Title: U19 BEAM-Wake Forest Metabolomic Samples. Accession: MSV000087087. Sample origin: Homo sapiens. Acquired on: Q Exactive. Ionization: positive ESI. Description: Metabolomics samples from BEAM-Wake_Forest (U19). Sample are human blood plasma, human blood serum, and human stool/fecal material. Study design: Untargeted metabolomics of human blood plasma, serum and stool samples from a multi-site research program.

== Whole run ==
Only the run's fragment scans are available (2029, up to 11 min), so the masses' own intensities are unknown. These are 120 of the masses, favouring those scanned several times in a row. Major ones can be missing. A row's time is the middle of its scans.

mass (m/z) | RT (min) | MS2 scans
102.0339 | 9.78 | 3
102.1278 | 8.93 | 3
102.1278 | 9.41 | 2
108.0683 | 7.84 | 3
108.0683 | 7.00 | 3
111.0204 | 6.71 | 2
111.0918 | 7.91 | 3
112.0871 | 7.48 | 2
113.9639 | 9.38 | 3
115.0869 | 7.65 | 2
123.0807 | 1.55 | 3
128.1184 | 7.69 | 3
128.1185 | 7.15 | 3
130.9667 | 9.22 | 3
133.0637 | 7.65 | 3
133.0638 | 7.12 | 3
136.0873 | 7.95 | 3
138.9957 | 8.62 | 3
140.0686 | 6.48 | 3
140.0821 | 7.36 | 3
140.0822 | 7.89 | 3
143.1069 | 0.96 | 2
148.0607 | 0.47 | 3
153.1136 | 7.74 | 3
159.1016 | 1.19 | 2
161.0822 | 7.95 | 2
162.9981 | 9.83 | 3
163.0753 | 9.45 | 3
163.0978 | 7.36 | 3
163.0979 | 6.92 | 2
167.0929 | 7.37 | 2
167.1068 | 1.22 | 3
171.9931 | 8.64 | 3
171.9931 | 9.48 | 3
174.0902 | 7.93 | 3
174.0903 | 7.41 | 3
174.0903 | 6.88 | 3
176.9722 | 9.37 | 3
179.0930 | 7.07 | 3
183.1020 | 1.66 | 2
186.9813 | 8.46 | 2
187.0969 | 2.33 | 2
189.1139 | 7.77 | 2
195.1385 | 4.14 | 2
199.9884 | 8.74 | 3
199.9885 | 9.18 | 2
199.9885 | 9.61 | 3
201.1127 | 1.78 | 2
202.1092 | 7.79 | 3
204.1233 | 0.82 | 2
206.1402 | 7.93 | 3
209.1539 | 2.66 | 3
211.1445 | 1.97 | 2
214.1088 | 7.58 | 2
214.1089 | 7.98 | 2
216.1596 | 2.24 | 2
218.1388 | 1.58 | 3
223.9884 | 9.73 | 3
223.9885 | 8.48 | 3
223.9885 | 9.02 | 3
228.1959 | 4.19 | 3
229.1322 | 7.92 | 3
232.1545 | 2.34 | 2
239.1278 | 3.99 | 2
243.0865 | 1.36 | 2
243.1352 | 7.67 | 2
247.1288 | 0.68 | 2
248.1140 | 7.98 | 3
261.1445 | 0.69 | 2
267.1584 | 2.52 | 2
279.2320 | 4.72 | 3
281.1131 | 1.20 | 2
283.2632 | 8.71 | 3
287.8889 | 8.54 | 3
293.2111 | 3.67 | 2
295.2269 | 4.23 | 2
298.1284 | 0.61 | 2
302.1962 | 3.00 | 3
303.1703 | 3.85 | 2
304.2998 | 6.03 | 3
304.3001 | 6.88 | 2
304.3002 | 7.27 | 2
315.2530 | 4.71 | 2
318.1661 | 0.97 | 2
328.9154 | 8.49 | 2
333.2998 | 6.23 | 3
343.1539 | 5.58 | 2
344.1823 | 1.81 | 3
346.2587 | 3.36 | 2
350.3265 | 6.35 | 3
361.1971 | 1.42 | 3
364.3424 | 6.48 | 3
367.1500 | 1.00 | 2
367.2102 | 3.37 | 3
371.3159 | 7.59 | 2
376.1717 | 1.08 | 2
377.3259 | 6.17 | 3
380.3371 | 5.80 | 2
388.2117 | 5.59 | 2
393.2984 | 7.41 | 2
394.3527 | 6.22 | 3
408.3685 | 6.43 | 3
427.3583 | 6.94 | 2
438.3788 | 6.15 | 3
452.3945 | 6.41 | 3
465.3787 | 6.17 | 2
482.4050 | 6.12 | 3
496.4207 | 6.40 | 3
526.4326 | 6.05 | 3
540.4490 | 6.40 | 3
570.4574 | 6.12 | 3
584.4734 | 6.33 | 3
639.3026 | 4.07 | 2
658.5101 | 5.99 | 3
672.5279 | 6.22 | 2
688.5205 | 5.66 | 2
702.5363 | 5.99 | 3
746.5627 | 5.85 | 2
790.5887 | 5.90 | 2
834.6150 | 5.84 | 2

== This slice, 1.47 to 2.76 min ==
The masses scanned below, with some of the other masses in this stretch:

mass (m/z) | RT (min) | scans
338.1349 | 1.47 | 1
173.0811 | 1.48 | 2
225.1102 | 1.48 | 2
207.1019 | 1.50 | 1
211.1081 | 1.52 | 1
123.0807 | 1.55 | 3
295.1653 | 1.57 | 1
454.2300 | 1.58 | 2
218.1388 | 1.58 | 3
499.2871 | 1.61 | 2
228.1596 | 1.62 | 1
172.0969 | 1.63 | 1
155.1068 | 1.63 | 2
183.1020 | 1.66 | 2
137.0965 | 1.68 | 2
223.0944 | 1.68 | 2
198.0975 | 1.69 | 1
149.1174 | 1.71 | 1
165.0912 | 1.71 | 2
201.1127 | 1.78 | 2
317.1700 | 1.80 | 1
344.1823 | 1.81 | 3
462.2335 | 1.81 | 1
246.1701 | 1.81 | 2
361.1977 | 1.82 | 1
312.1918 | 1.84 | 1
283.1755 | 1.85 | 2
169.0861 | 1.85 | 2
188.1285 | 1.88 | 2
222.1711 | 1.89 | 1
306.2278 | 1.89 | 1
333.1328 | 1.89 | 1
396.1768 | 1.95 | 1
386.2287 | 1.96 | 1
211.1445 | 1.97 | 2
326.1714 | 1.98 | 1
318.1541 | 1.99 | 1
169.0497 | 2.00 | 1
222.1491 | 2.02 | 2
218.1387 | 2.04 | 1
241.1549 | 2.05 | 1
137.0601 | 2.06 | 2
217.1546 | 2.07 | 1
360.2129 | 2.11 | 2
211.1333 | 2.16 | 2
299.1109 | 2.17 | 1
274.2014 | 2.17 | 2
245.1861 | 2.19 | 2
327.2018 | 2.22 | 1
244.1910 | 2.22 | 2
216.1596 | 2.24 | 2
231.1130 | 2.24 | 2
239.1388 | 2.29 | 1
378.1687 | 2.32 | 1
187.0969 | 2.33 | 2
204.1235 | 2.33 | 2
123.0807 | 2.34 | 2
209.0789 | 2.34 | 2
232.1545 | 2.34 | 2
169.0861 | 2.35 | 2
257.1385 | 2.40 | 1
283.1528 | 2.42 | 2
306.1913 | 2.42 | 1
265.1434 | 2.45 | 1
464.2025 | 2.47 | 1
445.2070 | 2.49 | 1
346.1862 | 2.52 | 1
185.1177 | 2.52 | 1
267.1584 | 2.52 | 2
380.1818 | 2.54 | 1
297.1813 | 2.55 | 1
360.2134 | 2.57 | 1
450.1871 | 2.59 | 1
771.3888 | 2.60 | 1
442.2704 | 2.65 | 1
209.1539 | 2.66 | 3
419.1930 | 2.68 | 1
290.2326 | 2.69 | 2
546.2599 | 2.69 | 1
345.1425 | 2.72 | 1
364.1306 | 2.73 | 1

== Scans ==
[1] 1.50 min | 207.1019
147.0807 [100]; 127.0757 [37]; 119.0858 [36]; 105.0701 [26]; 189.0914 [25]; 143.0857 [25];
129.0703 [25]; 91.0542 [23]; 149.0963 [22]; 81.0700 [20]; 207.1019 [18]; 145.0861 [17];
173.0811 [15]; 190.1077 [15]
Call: Fragment formulas: 189.0914 C12H13O2+, 147.0807 C10H11O+, 143.0857 C11H11+, 127.0757 C7H11O2+, 119.0858 C9H11+, 105.0701 C8H9+. The ion is C12H15O3+.

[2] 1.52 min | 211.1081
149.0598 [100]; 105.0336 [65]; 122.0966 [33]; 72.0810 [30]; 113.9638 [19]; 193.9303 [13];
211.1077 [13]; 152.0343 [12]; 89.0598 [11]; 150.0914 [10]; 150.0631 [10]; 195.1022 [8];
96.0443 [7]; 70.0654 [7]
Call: Fragment formulas: 149.0598 C9H9O2+, 122.0966 C8H12N+, 105.0336 C7H5O+, 72.0810 C4H10N+. C10H15N2O3+; most likely C10H14N2O3 as [M+H]+. No structure assigned.
Possible structures for C10H14N2O3 [M+H]+ (probability): NCCCCn1c(C=O)ccc1C(=O)O (in silico) 0.07 | NCCCCNC(=O)C=C1C=CC(=O)O1 (in silico) 0.04 | not listed 0.89

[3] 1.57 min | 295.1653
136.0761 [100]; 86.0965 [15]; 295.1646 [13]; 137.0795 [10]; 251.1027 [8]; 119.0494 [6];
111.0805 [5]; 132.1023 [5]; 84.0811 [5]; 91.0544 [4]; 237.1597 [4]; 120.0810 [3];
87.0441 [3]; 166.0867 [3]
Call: Assigned product ions: 136.0761 C8H10NO+, 86.0965 C5H12N+. [M+H]+ of C15H22N2O4. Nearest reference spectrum H-Tyr-Leu-OH, Oc1ccc(CC(N)C(=O)NC(CC(C)C)C(=O)O)cc1; the fit is partial, so an isomer is as likely. Alternative with the same formula: H-Tyr-Ile-OH (CCC(C)C(NC(=O)C(N)Cc1ccc(O)cc1)C(=O)O).

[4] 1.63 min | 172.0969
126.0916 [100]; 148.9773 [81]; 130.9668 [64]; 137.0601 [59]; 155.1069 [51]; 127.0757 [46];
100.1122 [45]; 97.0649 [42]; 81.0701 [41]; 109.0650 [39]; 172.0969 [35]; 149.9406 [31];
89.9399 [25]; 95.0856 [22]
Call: Assigned product ions: 137.0601 C8H9O2+, 127.0757 C7H11O2+, 126.0916 C7H12NO+, 100.1122 C6H14N+. The ion is C8H14NO3+.

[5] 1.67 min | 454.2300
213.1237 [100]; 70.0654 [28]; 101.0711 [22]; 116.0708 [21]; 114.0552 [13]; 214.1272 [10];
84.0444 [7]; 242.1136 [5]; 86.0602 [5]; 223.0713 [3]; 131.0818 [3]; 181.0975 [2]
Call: Assigned product ions: 213.1237 C10H17N2O3+, 116.0708 C5H10NO2+, 114.0552 C5H8NO2+, 101.0711 C4H9N2O+, 84.0444 C4H6NO+, 70.0654 C4H8N+. The ion is C20H32N5O7+. Class: Polypeptides.

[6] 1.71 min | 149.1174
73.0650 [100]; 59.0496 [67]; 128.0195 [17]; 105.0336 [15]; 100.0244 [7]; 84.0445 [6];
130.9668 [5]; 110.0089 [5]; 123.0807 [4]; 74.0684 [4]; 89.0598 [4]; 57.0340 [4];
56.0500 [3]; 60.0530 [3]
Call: Peaks explained: 89.0598 C4H9O2+, 73.0650 C4H9O+, 59.0496 C3H7O+. C7H17O3+; most likely C7H16O3 as [M+H]+. No structure assigned.

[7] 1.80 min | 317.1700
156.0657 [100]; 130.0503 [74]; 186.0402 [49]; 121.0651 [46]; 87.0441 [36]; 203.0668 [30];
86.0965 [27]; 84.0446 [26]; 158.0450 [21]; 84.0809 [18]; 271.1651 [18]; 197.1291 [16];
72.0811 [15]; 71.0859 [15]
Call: Peaks explained: 156.0657 C7H10NO3+, 130.0503 C5H8NO3+. C14H25N2O6+; most likely C14H24N2O6 as [M+H]+. No structure assigned.

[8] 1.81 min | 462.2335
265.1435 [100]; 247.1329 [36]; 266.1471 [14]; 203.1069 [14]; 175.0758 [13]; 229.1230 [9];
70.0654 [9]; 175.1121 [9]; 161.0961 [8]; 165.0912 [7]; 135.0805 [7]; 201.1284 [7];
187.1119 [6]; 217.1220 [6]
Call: C21H36NO10+; most likely C21H32O10 as [M+NH4]+. No structure assigned.
Possible structures for C21H32O10 [M+NH4]+ (probability): dihydrophaseic acid 4-O-glucoside, CC(C=CC1(O)C2(C)COC1(C)CC(OC1OC(CO)C(O)C(O)C1O)C2)=CC(=O)O 0.27 | CC1C2(OC3OC(CO)C(O)C(O)C3O)CC34CC(=O)OC3(CC(O)C4C)C1(C)CO2 0.05 | not listed 0.68

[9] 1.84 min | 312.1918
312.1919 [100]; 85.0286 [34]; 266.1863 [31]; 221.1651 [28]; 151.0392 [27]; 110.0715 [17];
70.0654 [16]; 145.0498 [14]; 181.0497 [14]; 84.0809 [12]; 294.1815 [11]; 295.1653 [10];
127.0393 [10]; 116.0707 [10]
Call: Fragments: 266.1863 C14H24N3O2+, 85.0286 C4H5O2+. Ion C15H26N3O4+; neutral C15H25N3O4, RDBE 5; structure open.

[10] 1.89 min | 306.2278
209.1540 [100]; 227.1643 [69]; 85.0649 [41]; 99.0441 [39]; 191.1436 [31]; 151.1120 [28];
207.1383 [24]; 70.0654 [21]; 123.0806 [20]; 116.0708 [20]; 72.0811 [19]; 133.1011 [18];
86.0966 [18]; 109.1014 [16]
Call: The ion is C15H32NO5+.

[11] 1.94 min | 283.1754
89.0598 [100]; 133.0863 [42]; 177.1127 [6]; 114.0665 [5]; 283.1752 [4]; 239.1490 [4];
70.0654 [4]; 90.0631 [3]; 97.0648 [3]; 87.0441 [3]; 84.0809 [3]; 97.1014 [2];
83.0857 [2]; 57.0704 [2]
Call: C12H26O7, [M+H]+: Hexaethylene glycol or an isomer (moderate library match). C(COCCO)OCCOCCOCCOCCO

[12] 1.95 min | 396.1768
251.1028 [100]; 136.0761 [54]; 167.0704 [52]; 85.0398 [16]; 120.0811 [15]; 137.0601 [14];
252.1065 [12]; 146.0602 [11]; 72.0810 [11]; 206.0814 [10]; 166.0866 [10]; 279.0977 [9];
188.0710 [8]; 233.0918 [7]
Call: Assigned ions: 251.1028 C12H15N2O4+, 167.0704 C9H11O3+, 136.0761 C8H10NO+. C18H26N3O7+; most likely C18H25N3O7 as [M+H]+. No structure assigned.
Possible structures for C18H25N3O7 [M+H]+ (probability): Asp-Tyr-Val, CC(C)C(NC(=O)C(Cc1ccc(O)cc1)NC(=O)C(N)CC(=O)O)C(=O)O 0.49 | not listed 0.51

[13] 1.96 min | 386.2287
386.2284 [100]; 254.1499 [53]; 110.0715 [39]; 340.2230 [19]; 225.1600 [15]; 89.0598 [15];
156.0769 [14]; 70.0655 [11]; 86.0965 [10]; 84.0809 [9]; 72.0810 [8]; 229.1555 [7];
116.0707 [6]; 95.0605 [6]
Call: Fragment formulas: 340.2230 C17H30N3O4+, 254.1499 C12H20N3O3+, 110.0715 C5H8N3+. Ion formula probably C18H32N3O6+.

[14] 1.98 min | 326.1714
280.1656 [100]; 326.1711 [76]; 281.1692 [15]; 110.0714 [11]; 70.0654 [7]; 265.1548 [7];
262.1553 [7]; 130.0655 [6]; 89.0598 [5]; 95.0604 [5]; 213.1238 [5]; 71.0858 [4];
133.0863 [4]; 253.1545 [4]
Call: Assigned ions: 280.1656 C14H22N3O3+, 265.1548 C14H21N2O3+, 262.1553 C14H20N3O2+, 130.0655 C9H8N+, 110.0714 C5H8N3+, 70.0654 C4H8N+. C15H24N3O5+; most likely C15H23N3O5 as [M+H]+. No structure assigned.
Possible structures for C15H23N3O5 [M+H]+ (probability): O=C(O)CCCCCCCC(=O)NC(Cc1cnc[nH]1)C(=O)O (in silico) 0.20 | not listed 0.80

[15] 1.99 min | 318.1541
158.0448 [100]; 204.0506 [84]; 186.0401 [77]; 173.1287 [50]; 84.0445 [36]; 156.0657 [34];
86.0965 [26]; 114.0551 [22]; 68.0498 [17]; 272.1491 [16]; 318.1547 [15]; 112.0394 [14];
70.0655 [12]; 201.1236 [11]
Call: Fragments: 204.0506 C7H10NO6+, 186.0401 C7H8NO5+, 158.0448 C6H8NO4+, 156.0657 C7H10NO3+, 86.0965 C5H12N+, 84.0445 C4H6NO+. C14H24NO7+; most likely C14H23NO7 as [M+H]+. No structure assigned.

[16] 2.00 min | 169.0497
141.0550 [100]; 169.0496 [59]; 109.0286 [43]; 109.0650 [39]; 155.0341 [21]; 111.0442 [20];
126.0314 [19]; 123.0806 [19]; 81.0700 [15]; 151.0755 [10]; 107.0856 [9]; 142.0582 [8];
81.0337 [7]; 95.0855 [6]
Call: Assigned product ions: 155.0341 C7H7O4+, 141.0550 C7H9O3+, 111.0442 C6H7O2+, 109.0286 C6H5O2+, 81.0700 C6H9+, 81.0337 C5H5O+. The ion is C8H9O4+.

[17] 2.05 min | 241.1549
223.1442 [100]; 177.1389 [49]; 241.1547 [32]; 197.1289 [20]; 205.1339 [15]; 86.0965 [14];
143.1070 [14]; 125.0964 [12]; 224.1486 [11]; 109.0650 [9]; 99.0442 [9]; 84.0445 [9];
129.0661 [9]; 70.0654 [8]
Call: The ion is C12H21N2O3+.

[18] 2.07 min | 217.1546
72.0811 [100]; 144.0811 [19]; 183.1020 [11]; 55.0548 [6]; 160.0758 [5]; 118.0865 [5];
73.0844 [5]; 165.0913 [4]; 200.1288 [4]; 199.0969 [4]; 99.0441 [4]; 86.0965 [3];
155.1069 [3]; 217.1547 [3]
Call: Assigned ions: 200.1288 C10H18NO3+, 118.0865 C5H12NO2+, 72.0811 C4H10N+, 55.0548 C4H7+. C10H21N2O3+; most likely C10H20N2O3 as [M+H]+. No structure assigned.

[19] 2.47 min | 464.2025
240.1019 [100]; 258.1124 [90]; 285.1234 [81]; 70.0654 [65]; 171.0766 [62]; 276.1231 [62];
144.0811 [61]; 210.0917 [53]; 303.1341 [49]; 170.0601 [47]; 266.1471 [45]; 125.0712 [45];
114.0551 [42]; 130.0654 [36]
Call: Peaks explained: 285.1234 C16H17N2O3+, 258.1124 C15H16NO3+, 240.1019 C15H14NO2+, 70.0654 C4H8N+. C22H30N3O8+; most likely C22H29N3O8 as [M+H]+. No structure assigned.
Possible structures for C22H29N3O8 [M+H]+ (probability): O=C(CNC(Cc1c[nH]c2ccccc12)C(=O)N1CCCC1C(=O)O)C(O)C(O)C(O)CO (in silico) 0.08 | NC(Cc1cn(C2OC(CO)C(O)C(O)C2O)c2ccccc12)C(=O)N1CCCC1C(=O)O (in silico) 0.03 | not listed 0.89

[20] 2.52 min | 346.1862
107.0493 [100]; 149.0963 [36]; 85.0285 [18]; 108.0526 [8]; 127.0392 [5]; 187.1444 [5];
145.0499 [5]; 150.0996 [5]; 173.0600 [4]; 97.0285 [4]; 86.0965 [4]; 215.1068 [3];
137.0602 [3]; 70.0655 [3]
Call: Peaks explained: 149.0963 C10H13O+, 107.0493 C7H7O+. [M+NH4]+ of C16H24O7; a weak lead is Rhododendrin, CC(CCc1ccc(O)cc1)OC1OC(CO)C(O)C(O)C1O or something close to it. Class: Fatty Acyls.

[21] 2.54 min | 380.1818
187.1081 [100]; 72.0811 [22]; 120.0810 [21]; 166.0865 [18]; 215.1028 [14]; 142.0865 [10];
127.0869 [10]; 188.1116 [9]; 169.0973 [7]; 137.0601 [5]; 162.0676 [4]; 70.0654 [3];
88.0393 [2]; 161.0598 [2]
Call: Peaks explained: 187.1081 C8H15N2O3+, 72.0811 C4H10N+. [M+H]+ of C18H25N3O6; a weak lead is Asp-Val-Phe, CC(C)C(NC(=O)C(N)CC(=O)O)C(=O)NC(Cc1ccccc1)C(=O)O or something close to it.

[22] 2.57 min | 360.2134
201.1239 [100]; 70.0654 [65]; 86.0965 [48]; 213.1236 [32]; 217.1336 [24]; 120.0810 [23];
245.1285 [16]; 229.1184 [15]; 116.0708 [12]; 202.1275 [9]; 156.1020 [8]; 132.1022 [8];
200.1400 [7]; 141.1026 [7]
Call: Fragments: 201.1239 C9H17N2O3+, 86.0965 C5H12N+, 70.0654 C4H8N+. [M+H]+ of C16H29N3O6; a weak lead is Asp-Ile-Ile, CCC(C)C(NC(=O)C(NC(=O)C(N)CC(=O)O)C(C)CC)C(=O)O or something close to it.

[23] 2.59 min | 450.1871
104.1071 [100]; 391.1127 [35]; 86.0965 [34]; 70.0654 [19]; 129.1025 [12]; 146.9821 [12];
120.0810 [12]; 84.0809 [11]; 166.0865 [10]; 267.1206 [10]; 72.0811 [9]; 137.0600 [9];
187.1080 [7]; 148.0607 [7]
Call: Fragments: 391.1127 C14H25NaO9P+, 146.9821 C2H5NaO4P+, 120.0810 C8H10N+, 104.1071 C5H14NO+, 86.0965 C5H12N+, 70.0654 C4H8N+. Tentatively the lipid LPC 9:1;O2 (C17H34NO9P, [M+Na]+).

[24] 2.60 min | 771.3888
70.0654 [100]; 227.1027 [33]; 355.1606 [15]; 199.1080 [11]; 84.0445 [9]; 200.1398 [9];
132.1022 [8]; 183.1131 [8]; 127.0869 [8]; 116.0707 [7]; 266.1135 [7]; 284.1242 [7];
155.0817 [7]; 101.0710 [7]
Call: Fragments with one fitting formula: 132.1022 C6H14NO2+, 127.0869 C6H11N2O+, 116.0707 C5H10NO2+, 84.0445 C4H6NO+, 70.0654 C4H8N+. Possible markers: 70.0654 (proline immonium).

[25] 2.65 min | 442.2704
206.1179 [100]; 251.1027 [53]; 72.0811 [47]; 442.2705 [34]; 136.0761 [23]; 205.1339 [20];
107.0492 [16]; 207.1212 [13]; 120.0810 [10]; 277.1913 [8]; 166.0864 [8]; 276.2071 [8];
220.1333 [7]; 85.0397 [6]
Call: Fragments: 251.1027 C12H15N2O4+, 206.1179 C12H16NO2+, 136.0761 C8H10NO+, 72.0811 C4H10N+. C25H36N3O4+; most likely C25H35N3O4 as [M+H]+. No structure assigned.
Possible structures for C25H35N3O4 [M+H]+ (probability): NCCCCN(CCCNC(=O)CCc1ccc(O)cc1)C(=O)CCc1ccc(O)cc1 (in silico) 0.09 | O=C(CCc1ccc(O)cc1)NCCCCNCCCNC(=O)CCc1ccc(O)cc1 (in silico) 0.05 | not listed 0.86

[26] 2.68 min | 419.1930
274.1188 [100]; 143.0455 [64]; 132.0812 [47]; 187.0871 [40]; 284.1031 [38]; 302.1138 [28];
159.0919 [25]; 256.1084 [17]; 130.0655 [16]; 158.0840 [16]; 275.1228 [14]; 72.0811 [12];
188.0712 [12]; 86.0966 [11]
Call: Fragments: 274.1188 C14H16N3O3+, 143.0455 C5H7N2O3+. [M+H]+ of C20H26N4O6; a weak lead is CC(C)C(NC(=O)C(Cc1c[nH]c2ccccc12)NC(=O)C(N)CC(=O)O)C(=O)O or something close to it.

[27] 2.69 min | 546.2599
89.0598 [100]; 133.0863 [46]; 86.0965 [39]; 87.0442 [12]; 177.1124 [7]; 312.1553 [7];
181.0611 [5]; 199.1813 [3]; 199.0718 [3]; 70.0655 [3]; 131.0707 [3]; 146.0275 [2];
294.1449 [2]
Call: Fragments with one fitting formula: 133.0863 C6H13O3+, 89.0598 C4H9O2+, 87.0442 C4H7O2+, 86.0965 C5H12N+. Possible markers: 133.0863 (polyethylene glycol unit), 89.0598 (polyethylene glycol unit), 86.0965 (leucine or isoleucine immonium).

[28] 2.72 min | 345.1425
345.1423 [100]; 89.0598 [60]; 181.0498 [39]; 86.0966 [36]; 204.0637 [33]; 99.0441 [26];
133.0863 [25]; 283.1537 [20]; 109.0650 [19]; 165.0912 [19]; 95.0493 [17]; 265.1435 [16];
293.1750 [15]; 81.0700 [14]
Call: Tentative formulas, best first: C16H22N2NaO5+, score 0.27. Fragments with one fitting formula: 133.0863 C6H13O3+, 109.0650 C7H9O+, 99.0441 C5H7O2+, 89.0598 C4H9O2+, 86.0966 C5H12N+. Possible markers: 133.0863 (polyethylene glycol unit), 89.0598 (polyethylene glycol unit), 86.0966 (leucine or isoleucine immonium).

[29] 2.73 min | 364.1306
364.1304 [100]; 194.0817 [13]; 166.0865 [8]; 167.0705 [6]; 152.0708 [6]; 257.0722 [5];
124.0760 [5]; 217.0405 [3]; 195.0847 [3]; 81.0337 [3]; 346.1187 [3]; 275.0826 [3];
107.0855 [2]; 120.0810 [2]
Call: Tentative formulas, best first: C15H23N3NaO4S+, score 0.12. Fragments with one fitting formula: 152.0708 C8H10NO2+, 124.0760 C7H10NO+, 120.0810 C8H10N+, 107.0855 C8H11+, 81.0337 C5H5O+. Possible markers: 120.0810 (phenylalanine immonium).

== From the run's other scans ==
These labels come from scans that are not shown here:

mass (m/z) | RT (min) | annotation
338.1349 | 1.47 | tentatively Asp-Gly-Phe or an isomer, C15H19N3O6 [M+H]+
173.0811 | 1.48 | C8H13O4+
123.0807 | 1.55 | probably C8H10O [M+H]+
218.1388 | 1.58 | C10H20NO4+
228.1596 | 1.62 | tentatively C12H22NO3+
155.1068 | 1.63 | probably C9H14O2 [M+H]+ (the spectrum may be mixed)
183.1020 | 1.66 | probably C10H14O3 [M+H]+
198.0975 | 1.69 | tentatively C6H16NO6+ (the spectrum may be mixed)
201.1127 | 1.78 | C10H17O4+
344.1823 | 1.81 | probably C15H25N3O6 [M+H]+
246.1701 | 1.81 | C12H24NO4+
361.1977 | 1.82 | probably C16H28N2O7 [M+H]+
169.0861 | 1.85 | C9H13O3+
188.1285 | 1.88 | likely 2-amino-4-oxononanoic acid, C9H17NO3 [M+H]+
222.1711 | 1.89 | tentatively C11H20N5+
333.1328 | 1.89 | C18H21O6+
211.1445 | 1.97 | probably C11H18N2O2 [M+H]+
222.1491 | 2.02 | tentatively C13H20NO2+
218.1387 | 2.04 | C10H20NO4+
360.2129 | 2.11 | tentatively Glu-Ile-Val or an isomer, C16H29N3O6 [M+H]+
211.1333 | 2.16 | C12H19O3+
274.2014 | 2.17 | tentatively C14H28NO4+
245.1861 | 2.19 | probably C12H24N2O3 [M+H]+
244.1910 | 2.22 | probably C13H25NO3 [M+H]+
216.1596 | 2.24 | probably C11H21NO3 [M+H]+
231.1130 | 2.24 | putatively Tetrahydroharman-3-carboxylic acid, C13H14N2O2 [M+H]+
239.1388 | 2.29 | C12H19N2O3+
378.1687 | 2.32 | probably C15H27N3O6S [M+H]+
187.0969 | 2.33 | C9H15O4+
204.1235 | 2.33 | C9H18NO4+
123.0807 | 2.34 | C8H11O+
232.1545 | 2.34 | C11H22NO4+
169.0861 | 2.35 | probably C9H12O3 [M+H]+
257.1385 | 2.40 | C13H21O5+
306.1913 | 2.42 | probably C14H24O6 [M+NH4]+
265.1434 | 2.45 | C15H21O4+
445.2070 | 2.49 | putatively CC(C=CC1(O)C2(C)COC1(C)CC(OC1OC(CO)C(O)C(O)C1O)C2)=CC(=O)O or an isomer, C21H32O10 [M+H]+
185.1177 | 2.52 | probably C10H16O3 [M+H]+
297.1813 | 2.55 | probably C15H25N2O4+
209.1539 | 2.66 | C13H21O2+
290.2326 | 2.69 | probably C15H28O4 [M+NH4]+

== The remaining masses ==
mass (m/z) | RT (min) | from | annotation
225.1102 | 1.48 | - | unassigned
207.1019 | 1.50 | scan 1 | C12H15O3+
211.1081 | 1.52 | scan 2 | probably C10H14N2O3 [M+H]+
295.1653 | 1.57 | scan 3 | tentatively H-Tyr-Leu-OH or an isomer, C15H22N2O4 [M+H]+
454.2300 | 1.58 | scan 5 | C20H32N5O7+
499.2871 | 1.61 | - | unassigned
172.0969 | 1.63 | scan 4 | C8H14NO3+
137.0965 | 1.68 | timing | probably [M+H-H2O]+ of the molecule that gives 155.1068 (C9H14O2)
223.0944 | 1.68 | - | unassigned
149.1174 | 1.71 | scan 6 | probably C7H16O3 [M+H]+
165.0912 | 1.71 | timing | probably [M+H-H2O]+ of the molecule that gives 183.1020 (C10H14O3)
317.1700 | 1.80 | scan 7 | probably C14H24N2O6 [M+H]+
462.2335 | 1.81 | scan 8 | probably C21H32O10 [M+NH4]+
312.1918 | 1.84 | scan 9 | C15H26N3O4+
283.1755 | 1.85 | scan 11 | tentatively Hexaethylene glycol or an isomer, C12H26O7 [M+H]+, usually a lab contaminant
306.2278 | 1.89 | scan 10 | C15H32NO5+
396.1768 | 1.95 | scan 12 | probably C18H25N3O7 [M+H]+
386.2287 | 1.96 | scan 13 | tentatively C18H32N3O6+
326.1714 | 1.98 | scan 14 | probably C15H23N3O5 [M+H]+
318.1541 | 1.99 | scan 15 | probably C14H23NO7 [M+H]+
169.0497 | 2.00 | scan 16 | C8H9O4+
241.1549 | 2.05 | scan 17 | C12H21N2O3+
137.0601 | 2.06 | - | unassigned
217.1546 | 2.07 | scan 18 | probably C10H20N2O3 [M+H]+
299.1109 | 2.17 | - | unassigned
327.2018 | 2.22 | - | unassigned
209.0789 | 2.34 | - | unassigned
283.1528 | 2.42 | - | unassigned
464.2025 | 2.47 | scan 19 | probably C22H29N3O8 [M+H]+
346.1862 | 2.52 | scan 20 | tentatively Rhododendrin or an isomer, C16H24O7 [M+NH4]+
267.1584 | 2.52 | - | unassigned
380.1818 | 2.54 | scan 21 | tentatively Asp-Val-Phe or an isomer, C18H25N3O6 [M+H]+
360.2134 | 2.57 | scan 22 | tentatively Asp-Ile-Ile or an isomer, C16H29N3O6 [M+H]+
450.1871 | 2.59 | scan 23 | tentatively LPC 9:1;O2, C17H34NO9P [M+Na]+
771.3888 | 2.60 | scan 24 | unassigned
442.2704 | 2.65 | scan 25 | probably C25H35N3O4 [M+H]+
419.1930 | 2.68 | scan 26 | tentatively CC(C)C(NC(=O)C(Cc1c[nH]c2ccccc12)NC(=O)C(N)CC(=O)O)C(=O)O or an isomer, C20H26N4O6 [M+H]+
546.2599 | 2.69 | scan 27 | unassigned
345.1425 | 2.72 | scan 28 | unassigned
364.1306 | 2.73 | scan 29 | unassigned

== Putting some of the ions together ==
- At 1.63 min, 2 masses probably come from one molecule, C9H14O2: 155.1068 [M+H]+ and 137.0965 [M+H-H2O]+.
- At 1.66 min, 2 masses probably come from one molecule, C10H14O3: 183.1020 [M+H]+ and 165.0912 [M+H-H2O]+.